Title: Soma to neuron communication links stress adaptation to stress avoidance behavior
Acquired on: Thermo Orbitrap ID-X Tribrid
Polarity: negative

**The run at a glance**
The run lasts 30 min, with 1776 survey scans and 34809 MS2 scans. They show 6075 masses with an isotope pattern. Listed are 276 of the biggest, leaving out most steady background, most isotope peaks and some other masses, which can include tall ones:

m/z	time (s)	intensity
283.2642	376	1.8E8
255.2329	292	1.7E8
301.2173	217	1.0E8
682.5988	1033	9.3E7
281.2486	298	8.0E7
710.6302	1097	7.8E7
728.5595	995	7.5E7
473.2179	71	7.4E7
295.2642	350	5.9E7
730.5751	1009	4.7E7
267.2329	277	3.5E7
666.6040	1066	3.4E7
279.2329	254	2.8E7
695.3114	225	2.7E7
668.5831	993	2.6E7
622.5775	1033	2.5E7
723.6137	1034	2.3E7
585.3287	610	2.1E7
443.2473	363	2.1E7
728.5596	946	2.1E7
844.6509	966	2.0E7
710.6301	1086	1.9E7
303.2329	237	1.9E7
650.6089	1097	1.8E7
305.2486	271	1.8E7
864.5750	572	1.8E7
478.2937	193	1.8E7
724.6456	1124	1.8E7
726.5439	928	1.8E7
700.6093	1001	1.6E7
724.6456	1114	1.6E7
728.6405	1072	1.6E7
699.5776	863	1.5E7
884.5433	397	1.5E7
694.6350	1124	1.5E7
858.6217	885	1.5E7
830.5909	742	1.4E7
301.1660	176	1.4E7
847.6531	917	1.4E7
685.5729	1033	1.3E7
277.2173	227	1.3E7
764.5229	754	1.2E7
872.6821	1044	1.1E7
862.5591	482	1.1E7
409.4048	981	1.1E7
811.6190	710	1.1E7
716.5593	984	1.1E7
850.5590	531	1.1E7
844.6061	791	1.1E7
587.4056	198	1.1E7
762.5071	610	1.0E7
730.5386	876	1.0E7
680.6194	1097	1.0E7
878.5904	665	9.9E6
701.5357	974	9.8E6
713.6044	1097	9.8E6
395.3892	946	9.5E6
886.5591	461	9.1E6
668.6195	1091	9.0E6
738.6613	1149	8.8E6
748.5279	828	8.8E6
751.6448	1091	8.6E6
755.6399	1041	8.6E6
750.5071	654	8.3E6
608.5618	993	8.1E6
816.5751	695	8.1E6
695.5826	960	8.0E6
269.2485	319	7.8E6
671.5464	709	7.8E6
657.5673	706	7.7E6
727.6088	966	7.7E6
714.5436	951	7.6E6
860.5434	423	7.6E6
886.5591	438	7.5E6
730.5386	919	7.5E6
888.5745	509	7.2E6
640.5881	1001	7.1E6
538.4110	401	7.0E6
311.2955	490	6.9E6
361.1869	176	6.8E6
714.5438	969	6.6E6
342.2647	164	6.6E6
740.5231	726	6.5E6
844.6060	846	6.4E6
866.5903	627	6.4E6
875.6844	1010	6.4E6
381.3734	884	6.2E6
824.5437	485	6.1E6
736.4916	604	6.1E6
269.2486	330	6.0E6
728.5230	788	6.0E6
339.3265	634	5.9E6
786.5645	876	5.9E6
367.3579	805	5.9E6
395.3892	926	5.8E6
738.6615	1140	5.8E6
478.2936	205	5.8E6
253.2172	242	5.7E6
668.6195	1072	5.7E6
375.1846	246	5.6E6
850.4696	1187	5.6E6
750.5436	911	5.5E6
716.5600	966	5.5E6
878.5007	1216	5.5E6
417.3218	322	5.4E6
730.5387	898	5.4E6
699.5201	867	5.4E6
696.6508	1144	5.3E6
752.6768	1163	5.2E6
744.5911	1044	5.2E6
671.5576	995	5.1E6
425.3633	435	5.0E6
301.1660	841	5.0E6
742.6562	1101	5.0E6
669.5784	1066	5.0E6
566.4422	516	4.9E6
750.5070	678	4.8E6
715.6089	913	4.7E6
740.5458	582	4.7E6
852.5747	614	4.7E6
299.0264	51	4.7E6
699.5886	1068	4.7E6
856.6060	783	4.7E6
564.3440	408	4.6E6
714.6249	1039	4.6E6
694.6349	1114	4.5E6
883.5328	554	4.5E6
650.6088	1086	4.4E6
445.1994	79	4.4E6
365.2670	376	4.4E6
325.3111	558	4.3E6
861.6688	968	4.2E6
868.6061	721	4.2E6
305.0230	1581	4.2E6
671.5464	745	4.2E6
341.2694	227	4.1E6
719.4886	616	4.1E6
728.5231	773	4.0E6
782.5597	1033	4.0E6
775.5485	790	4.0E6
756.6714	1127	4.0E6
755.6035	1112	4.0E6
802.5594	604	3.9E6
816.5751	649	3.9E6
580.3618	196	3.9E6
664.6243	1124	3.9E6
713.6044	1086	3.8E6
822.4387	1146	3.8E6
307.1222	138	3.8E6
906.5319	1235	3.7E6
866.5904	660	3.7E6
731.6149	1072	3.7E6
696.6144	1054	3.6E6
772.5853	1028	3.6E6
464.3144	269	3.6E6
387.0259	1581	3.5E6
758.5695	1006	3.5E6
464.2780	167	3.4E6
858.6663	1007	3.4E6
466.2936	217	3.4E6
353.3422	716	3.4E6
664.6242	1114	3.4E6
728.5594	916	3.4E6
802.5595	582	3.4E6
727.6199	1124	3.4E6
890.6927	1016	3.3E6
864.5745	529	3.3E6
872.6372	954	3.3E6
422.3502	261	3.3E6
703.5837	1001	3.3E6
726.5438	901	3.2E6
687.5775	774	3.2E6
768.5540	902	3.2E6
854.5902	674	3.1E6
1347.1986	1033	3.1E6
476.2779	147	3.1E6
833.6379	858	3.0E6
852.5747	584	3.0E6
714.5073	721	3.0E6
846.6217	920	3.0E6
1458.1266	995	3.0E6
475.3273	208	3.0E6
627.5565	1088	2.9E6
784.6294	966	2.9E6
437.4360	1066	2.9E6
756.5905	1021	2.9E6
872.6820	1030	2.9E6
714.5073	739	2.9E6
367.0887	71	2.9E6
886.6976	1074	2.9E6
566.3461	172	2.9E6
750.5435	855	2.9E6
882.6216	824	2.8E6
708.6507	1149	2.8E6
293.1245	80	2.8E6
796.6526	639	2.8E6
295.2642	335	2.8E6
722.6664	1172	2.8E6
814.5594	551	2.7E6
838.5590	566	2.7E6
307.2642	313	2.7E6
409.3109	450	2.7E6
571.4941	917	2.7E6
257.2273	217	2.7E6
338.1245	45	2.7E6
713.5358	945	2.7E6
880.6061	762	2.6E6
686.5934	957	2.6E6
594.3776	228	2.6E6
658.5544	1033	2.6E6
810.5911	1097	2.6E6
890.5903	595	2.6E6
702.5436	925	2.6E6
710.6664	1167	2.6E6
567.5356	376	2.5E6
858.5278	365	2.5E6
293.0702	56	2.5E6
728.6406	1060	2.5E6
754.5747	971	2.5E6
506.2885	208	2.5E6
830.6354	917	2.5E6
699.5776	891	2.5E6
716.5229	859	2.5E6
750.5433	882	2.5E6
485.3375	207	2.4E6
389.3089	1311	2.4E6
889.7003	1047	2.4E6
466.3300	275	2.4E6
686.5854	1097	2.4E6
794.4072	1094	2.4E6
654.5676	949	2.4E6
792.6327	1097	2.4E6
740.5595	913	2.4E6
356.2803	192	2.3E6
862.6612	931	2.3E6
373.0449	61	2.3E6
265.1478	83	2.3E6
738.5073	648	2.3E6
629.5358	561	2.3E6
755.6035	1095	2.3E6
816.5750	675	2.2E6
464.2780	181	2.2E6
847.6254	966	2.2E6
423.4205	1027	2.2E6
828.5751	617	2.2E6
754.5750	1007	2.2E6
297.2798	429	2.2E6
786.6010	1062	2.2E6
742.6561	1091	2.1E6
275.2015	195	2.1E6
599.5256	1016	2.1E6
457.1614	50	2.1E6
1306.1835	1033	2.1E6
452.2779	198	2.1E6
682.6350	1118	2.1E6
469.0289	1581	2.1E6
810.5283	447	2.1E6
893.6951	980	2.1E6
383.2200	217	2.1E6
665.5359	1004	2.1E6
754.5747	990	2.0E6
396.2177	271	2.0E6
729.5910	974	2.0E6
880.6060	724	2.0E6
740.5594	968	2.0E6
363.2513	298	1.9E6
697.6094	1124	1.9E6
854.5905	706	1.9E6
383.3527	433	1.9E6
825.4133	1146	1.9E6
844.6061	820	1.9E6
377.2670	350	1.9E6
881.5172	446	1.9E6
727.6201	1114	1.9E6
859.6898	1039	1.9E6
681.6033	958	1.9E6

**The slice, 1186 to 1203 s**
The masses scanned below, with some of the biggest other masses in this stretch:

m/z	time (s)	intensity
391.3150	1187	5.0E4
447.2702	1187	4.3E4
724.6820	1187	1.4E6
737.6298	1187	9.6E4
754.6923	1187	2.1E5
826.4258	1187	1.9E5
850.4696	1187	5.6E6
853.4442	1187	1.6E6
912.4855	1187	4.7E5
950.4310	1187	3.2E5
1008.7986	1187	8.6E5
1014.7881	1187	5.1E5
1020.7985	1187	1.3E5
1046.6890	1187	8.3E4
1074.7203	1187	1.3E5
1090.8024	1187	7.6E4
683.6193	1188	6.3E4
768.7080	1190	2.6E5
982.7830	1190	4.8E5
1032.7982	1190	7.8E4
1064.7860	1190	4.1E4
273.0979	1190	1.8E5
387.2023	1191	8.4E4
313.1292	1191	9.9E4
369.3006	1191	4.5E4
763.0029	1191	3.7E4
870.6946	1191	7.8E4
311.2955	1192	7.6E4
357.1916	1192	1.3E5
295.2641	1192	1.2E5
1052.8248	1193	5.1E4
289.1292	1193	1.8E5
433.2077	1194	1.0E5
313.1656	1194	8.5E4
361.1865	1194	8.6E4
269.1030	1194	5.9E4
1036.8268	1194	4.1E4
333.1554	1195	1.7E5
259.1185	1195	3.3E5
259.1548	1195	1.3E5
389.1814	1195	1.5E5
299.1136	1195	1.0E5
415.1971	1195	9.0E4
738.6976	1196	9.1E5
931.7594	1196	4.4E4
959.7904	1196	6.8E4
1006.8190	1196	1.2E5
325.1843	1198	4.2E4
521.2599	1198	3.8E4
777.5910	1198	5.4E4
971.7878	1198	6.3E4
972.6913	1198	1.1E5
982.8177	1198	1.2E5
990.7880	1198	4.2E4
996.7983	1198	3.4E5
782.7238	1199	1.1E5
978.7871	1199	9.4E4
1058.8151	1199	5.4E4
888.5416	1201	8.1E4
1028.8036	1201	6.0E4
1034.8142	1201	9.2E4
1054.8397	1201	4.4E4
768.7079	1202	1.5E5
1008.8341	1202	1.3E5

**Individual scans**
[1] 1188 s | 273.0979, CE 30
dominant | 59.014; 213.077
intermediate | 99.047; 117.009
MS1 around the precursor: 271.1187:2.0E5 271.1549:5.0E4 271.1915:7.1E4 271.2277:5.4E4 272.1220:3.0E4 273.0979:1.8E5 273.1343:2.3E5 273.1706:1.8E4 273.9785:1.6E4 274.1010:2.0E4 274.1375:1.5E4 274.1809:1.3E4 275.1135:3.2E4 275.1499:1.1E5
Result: Ion formula C12H17O7-; adduct and structure open. Estimated probability 0.98.
Peak assignments: 59.014: C2H3O2- | 213.077: C10H13O5- loss of C2H4O2

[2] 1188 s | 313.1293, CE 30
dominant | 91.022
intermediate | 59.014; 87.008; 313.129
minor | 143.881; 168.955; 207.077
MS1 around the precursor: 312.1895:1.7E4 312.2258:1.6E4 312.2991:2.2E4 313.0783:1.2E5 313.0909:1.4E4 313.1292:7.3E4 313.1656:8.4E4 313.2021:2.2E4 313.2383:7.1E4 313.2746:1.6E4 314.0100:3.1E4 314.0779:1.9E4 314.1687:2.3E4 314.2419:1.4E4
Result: Best ion formula, uncertain: C15H21O7-. This ion alone may not settle the call. Some main peaks are unassigned, so the spectrum may be mixed. The spectrum may be mixed.

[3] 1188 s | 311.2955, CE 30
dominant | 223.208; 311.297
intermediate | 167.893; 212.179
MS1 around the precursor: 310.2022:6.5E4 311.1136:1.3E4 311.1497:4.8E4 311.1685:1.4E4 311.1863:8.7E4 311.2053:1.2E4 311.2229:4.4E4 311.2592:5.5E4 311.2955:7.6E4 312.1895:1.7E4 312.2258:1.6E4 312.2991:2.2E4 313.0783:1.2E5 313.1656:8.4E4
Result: Best ion formula, uncertain: C20H39O2-. Estimated probability 0.89. The spectrum may be mixed.
Peak assignments: 223.208: C15H27O- loss of C5H12O | 311.297: C20H39O2- precursor

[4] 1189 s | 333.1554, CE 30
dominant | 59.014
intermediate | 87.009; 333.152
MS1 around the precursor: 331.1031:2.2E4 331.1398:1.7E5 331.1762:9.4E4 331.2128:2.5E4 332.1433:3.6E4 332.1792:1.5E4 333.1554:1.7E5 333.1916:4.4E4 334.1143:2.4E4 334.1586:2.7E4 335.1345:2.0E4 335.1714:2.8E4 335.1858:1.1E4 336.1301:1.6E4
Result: Best ion formula, uncertain: C15H25O8-. Estimated probability 0.57.
Peak assignments: 59.014: C2H3O2- | 87.009: C3H3O3- | 333.152: C15H25O8- precursor

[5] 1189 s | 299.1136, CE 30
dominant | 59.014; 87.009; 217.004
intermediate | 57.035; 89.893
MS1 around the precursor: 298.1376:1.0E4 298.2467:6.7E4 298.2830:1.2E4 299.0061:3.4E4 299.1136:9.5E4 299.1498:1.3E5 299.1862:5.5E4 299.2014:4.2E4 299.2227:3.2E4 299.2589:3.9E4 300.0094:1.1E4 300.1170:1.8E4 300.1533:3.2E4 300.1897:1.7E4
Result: Best ion formula, uncertain: C14H19O7-. This scan alone may not settle the call. Estimated probability 0.71. The spectrum may be mixed.
Peak assignments: 57.035: C3H5O- | 59.014: C2H3O2- | 87.009: C3H3O3-

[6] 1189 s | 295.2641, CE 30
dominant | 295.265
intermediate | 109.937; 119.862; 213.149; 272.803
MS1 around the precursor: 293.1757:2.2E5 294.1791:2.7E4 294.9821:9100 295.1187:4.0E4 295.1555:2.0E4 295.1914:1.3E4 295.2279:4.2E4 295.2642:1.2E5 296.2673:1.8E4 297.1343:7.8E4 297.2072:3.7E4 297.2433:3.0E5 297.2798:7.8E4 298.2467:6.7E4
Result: Best ion formula, uncertain: C19H35O2-. May be an in-source fragment. The spectrum may be mixed.

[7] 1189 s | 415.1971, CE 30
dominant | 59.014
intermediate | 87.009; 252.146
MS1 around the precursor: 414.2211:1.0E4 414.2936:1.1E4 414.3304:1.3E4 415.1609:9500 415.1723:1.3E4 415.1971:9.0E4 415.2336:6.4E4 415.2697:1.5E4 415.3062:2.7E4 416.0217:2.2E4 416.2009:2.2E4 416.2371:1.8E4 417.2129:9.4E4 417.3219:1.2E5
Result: Ion formula C20H31O9-; adduct and structure open. This scan alone may not settle the call. Estimated probability 0.94. The spectrum may be mixed.
Peak assignments: 59.014: C2H3O2- | 87.009: C3H3O3-

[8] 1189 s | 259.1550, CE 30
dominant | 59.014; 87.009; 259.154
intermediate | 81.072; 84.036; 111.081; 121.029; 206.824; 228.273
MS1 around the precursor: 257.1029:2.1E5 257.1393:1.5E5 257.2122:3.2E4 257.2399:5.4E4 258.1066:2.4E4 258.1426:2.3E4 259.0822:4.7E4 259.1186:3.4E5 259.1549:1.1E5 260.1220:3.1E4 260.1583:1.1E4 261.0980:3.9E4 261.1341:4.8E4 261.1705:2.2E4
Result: Ion formula C13H23O5-; adduct and structure open. Estimated probability 1.00.
Peak assignments: 59.014: C2H3O2- | 87.009: C3H3O3- | 111.081: C7H11O- | 121.029: C7H5O2- | 259.154: C13H23O5- precursor

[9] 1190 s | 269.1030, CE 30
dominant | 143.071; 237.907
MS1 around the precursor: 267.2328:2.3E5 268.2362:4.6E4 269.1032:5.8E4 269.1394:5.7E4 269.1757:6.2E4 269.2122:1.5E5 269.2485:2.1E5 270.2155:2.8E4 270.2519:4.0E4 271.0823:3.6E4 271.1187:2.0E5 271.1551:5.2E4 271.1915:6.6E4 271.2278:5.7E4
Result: Best ion formula, uncertain: C13H17O6-. Estimated probability 0.65. The spectrum may be mixed.
Peak assignments: 143.071: C7H11O3-

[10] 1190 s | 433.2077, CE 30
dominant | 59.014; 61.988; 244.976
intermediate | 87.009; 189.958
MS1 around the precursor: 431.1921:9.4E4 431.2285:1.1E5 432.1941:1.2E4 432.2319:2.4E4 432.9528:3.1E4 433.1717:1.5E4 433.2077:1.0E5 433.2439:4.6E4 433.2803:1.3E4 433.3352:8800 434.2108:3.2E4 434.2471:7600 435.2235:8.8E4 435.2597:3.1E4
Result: Best ion formula, uncertain: C20H33O10-. This scan alone may not settle the call. Some main peaks are unassigned, so the spectrum may be mixed. The spectrum may be mixed.

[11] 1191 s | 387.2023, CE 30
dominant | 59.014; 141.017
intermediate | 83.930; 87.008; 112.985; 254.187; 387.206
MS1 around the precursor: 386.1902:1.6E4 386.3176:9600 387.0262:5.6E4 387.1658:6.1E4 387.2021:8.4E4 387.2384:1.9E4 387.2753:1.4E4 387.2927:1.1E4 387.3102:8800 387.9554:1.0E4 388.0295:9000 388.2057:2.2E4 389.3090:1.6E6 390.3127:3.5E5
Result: Best ion formula, uncertain: C19H31O8-. This scan alone may not settle the call. The spectrum may be mixed.

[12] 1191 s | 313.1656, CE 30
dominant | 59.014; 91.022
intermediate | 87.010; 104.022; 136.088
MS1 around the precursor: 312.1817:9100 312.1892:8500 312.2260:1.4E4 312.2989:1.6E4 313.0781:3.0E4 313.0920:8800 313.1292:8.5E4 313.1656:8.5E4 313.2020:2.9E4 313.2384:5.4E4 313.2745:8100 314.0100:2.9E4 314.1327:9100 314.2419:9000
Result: Best ion formula, uncertain: C16H25O6-. This ion alone may not settle the call. The spectrum may be mixed.

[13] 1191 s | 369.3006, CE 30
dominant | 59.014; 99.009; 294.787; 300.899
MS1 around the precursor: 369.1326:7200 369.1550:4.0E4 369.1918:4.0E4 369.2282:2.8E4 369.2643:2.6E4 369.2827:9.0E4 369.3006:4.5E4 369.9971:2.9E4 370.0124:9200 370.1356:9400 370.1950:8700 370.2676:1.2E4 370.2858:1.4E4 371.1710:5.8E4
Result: Ion formula C22H41O4-; adduct and structure open. Estimated probability 0.98.
Peak assignments: 59.014: C2H3O2- | 99.009: C4H3O3-

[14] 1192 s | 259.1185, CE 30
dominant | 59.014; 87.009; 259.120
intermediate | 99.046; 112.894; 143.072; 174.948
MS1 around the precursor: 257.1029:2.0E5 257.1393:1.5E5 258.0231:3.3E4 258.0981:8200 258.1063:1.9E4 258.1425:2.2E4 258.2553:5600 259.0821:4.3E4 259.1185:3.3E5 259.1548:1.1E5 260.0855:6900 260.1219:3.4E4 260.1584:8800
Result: Ion formula C12H19O6-; adduct and structure open. Estimated probability 1.00.
Peak assignments: 59.014: C2H3O2- | 87.009: C3H3O3- | 99.046: C5H7O2- | 143.072: C7H11O3- | 259.120: C12H19O6- precursor

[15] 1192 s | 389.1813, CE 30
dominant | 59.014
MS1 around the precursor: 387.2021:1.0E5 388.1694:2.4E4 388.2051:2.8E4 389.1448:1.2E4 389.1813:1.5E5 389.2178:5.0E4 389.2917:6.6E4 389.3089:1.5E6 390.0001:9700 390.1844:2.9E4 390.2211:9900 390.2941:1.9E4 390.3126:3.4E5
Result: Ion formula C18H29O9-; adduct and structure open. Estimated probability 0.91.
Peak assignments: 59.014: C2H3O2-

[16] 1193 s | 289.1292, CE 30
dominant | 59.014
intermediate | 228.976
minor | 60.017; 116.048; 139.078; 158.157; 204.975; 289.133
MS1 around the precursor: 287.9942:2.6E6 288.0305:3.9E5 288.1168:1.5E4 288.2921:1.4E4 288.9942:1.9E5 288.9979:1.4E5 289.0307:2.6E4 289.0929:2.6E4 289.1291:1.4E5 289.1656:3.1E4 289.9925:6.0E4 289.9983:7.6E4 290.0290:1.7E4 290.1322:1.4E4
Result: Ion formula C13H21O7-; adduct and structure open. This ion alone may not settle the call. Estimated probability 0.94.
Peak assignments: 59.014: C2H3O2- | 289.133: C13H21O7- precursor

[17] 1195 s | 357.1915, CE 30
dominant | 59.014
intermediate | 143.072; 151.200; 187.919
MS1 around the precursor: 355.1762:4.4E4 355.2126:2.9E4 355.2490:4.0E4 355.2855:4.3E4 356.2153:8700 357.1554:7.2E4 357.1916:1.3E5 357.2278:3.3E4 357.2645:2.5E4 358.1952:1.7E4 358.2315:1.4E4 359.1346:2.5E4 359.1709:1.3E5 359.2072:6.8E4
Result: Ion formula C18H29O7-; adduct and structure open. Estimated probability 0.93.
Peak assignments: 59.014: C2H3O2- | 143.072: C7H11O3-

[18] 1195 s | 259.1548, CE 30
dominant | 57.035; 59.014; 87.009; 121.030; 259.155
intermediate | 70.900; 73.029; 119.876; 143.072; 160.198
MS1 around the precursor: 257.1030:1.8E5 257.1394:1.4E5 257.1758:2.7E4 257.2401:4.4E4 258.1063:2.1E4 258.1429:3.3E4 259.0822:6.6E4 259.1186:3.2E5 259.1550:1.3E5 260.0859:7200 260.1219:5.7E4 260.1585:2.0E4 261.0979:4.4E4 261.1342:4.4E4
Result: Ion formula C13H23O5-; adduct and structure open. Estimated probability 1.00.
Peak assignments: 57.035: C3H5O- | 59.014: C2H3O2- | 73.029: C3H5O2- | 87.009: C3H3O3- | 121.030: C7H5O2- | 143.072: C7H11O3- | 259.155: C13H23O5- precursor

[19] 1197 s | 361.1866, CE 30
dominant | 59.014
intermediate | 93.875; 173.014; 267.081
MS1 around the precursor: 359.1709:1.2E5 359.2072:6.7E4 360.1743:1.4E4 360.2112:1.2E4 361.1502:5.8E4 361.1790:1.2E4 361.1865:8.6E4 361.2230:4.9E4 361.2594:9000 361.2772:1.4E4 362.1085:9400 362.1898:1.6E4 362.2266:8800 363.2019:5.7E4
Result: Ion formula C17H29O8-; adduct and structure open. Estimated probability 0.92.
Peak assignments: 59.014: C2H3O2-

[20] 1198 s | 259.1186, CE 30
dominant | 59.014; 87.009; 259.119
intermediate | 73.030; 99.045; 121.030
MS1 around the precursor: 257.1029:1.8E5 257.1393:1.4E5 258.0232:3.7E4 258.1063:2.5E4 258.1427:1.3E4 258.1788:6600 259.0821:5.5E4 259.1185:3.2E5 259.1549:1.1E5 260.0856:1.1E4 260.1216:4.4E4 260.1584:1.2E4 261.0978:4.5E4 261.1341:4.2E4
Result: Ion formula C12H19O6-; adduct and structure open. Estimated probability 0.97.
Peak assignments: 59.014: C2H3O2- | 73.030: C3H5O2- | 87.009: C3H3O3- | 99.045: C5H7O2- | 121.030: C7H5O2- | 259.119: C12H19O6- precursor

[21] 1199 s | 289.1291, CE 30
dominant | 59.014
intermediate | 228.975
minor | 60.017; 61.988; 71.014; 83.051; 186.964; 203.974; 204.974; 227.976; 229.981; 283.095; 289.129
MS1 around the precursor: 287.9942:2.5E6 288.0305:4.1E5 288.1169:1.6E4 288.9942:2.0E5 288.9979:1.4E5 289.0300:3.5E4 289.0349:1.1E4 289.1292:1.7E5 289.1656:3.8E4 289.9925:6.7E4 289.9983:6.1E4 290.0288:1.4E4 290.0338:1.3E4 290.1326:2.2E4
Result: Ion formula C13H21O7-; adduct and structure open. This ion alone may not settle the call. Estimated probability 0.92.
Peak assignments: 59.014: C2H3O2- | 289.129: C13H21O7- precursor

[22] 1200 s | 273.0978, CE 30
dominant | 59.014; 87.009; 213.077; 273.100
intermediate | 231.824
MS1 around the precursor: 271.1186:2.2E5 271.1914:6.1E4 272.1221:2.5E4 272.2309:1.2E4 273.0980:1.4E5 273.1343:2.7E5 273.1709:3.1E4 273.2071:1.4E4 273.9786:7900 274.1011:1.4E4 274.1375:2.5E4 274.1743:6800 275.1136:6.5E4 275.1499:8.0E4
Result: Ion formula C12H17O7-; adduct and structure open. Estimated probability 0.92.
Peak assignments: 59.014: C2H3O2- | 87.009: C3H3O3- | 213.077: C10H13O5- loss of C2H4O2 | 273.100: C12H17O7- precursor

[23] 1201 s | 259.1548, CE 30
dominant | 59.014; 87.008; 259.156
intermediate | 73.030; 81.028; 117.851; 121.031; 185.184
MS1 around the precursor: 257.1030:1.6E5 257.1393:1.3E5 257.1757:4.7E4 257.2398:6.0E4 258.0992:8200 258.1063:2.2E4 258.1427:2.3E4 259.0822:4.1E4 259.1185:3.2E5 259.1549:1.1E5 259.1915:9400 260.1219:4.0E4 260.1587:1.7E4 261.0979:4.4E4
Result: Ion formula C13H23O5-; adduct and structure open. Estimated probability 1.00.
Peak assignments: 59.014: C2H3O2- | 73.030: C3H5O2- | 87.008: C3H3O3- | 259.156: C13H23O5- precursor

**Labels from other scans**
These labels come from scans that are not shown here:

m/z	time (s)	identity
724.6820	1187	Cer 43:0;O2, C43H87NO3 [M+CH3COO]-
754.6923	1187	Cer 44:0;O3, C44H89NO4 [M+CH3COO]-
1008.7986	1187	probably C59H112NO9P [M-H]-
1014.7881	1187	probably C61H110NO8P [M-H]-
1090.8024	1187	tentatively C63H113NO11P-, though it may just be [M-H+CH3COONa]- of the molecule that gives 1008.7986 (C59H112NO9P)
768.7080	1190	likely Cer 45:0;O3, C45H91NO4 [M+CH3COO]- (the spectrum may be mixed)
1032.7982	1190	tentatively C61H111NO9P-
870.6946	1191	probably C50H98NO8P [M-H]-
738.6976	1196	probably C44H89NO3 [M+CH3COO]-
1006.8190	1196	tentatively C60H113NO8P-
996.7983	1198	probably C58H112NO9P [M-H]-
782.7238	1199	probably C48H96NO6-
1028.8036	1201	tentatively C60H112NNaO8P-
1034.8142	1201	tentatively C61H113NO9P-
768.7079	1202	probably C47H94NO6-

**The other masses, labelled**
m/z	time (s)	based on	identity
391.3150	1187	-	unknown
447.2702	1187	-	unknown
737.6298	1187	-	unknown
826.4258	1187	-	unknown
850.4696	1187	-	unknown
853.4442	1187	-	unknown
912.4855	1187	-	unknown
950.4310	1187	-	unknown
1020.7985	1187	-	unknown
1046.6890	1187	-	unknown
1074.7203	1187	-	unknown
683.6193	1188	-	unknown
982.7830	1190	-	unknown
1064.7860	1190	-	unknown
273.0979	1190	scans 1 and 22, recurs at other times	C12H17O7- (perhaps background, or a peak's tail)
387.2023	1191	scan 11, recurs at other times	tentatively C19H31O8- (the spectrum may be mixed) (perhaps background, or a peak's tail)
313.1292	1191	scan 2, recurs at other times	tentatively C15H21O7- (the spectrum may be mixed) (perhaps background, or a peak's tail)
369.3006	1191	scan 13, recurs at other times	C22H41O4- (perhaps background, or a peak's tail)
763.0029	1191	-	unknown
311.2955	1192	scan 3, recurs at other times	tentatively C20H39O2- (the spectrum may be mixed) (perhaps background, or a peak's tail)
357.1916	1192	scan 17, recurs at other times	C18H29O7- (perhaps background, or a peak's tail)
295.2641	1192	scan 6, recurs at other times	tentatively C19H35O2- (the spectrum may be mixed) (perhaps background, or a peak's tail)
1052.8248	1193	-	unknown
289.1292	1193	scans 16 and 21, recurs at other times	probably C13H21O7- (perhaps background, or a peak's tail)
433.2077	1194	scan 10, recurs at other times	tentatively C20H33O10- (the spectrum may be mixed) (perhaps background, or a peak's tail)
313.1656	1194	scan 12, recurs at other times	tentatively C16H25O6- (the spectrum may be mixed) (perhaps background, or a peak's tail)
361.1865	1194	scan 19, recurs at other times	C17H29O8- (perhaps background, or a peak's tail)
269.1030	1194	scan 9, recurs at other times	tentatively C13H17O6- (the spectrum may be mixed) (perhaps background, or a peak's tail)
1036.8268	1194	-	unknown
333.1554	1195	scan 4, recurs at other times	tentatively C15H25O8- (perhaps background, or a peak's tail)
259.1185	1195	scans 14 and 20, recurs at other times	C12H19O6- (perhaps background, or a peak's tail)
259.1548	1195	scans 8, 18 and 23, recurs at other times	C13H23O5- (perhaps background, or a peak's tail)
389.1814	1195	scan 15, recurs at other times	C18H29O9- (perhaps background, or a peak's tail)
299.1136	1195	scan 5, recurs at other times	tentatively C14H19O7- (the spectrum may be mixed) (perhaps background, or a peak's tail)
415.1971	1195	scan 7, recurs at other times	probably C20H31O9- (the spectrum may be mixed) (perhaps background, or a peak's tail)
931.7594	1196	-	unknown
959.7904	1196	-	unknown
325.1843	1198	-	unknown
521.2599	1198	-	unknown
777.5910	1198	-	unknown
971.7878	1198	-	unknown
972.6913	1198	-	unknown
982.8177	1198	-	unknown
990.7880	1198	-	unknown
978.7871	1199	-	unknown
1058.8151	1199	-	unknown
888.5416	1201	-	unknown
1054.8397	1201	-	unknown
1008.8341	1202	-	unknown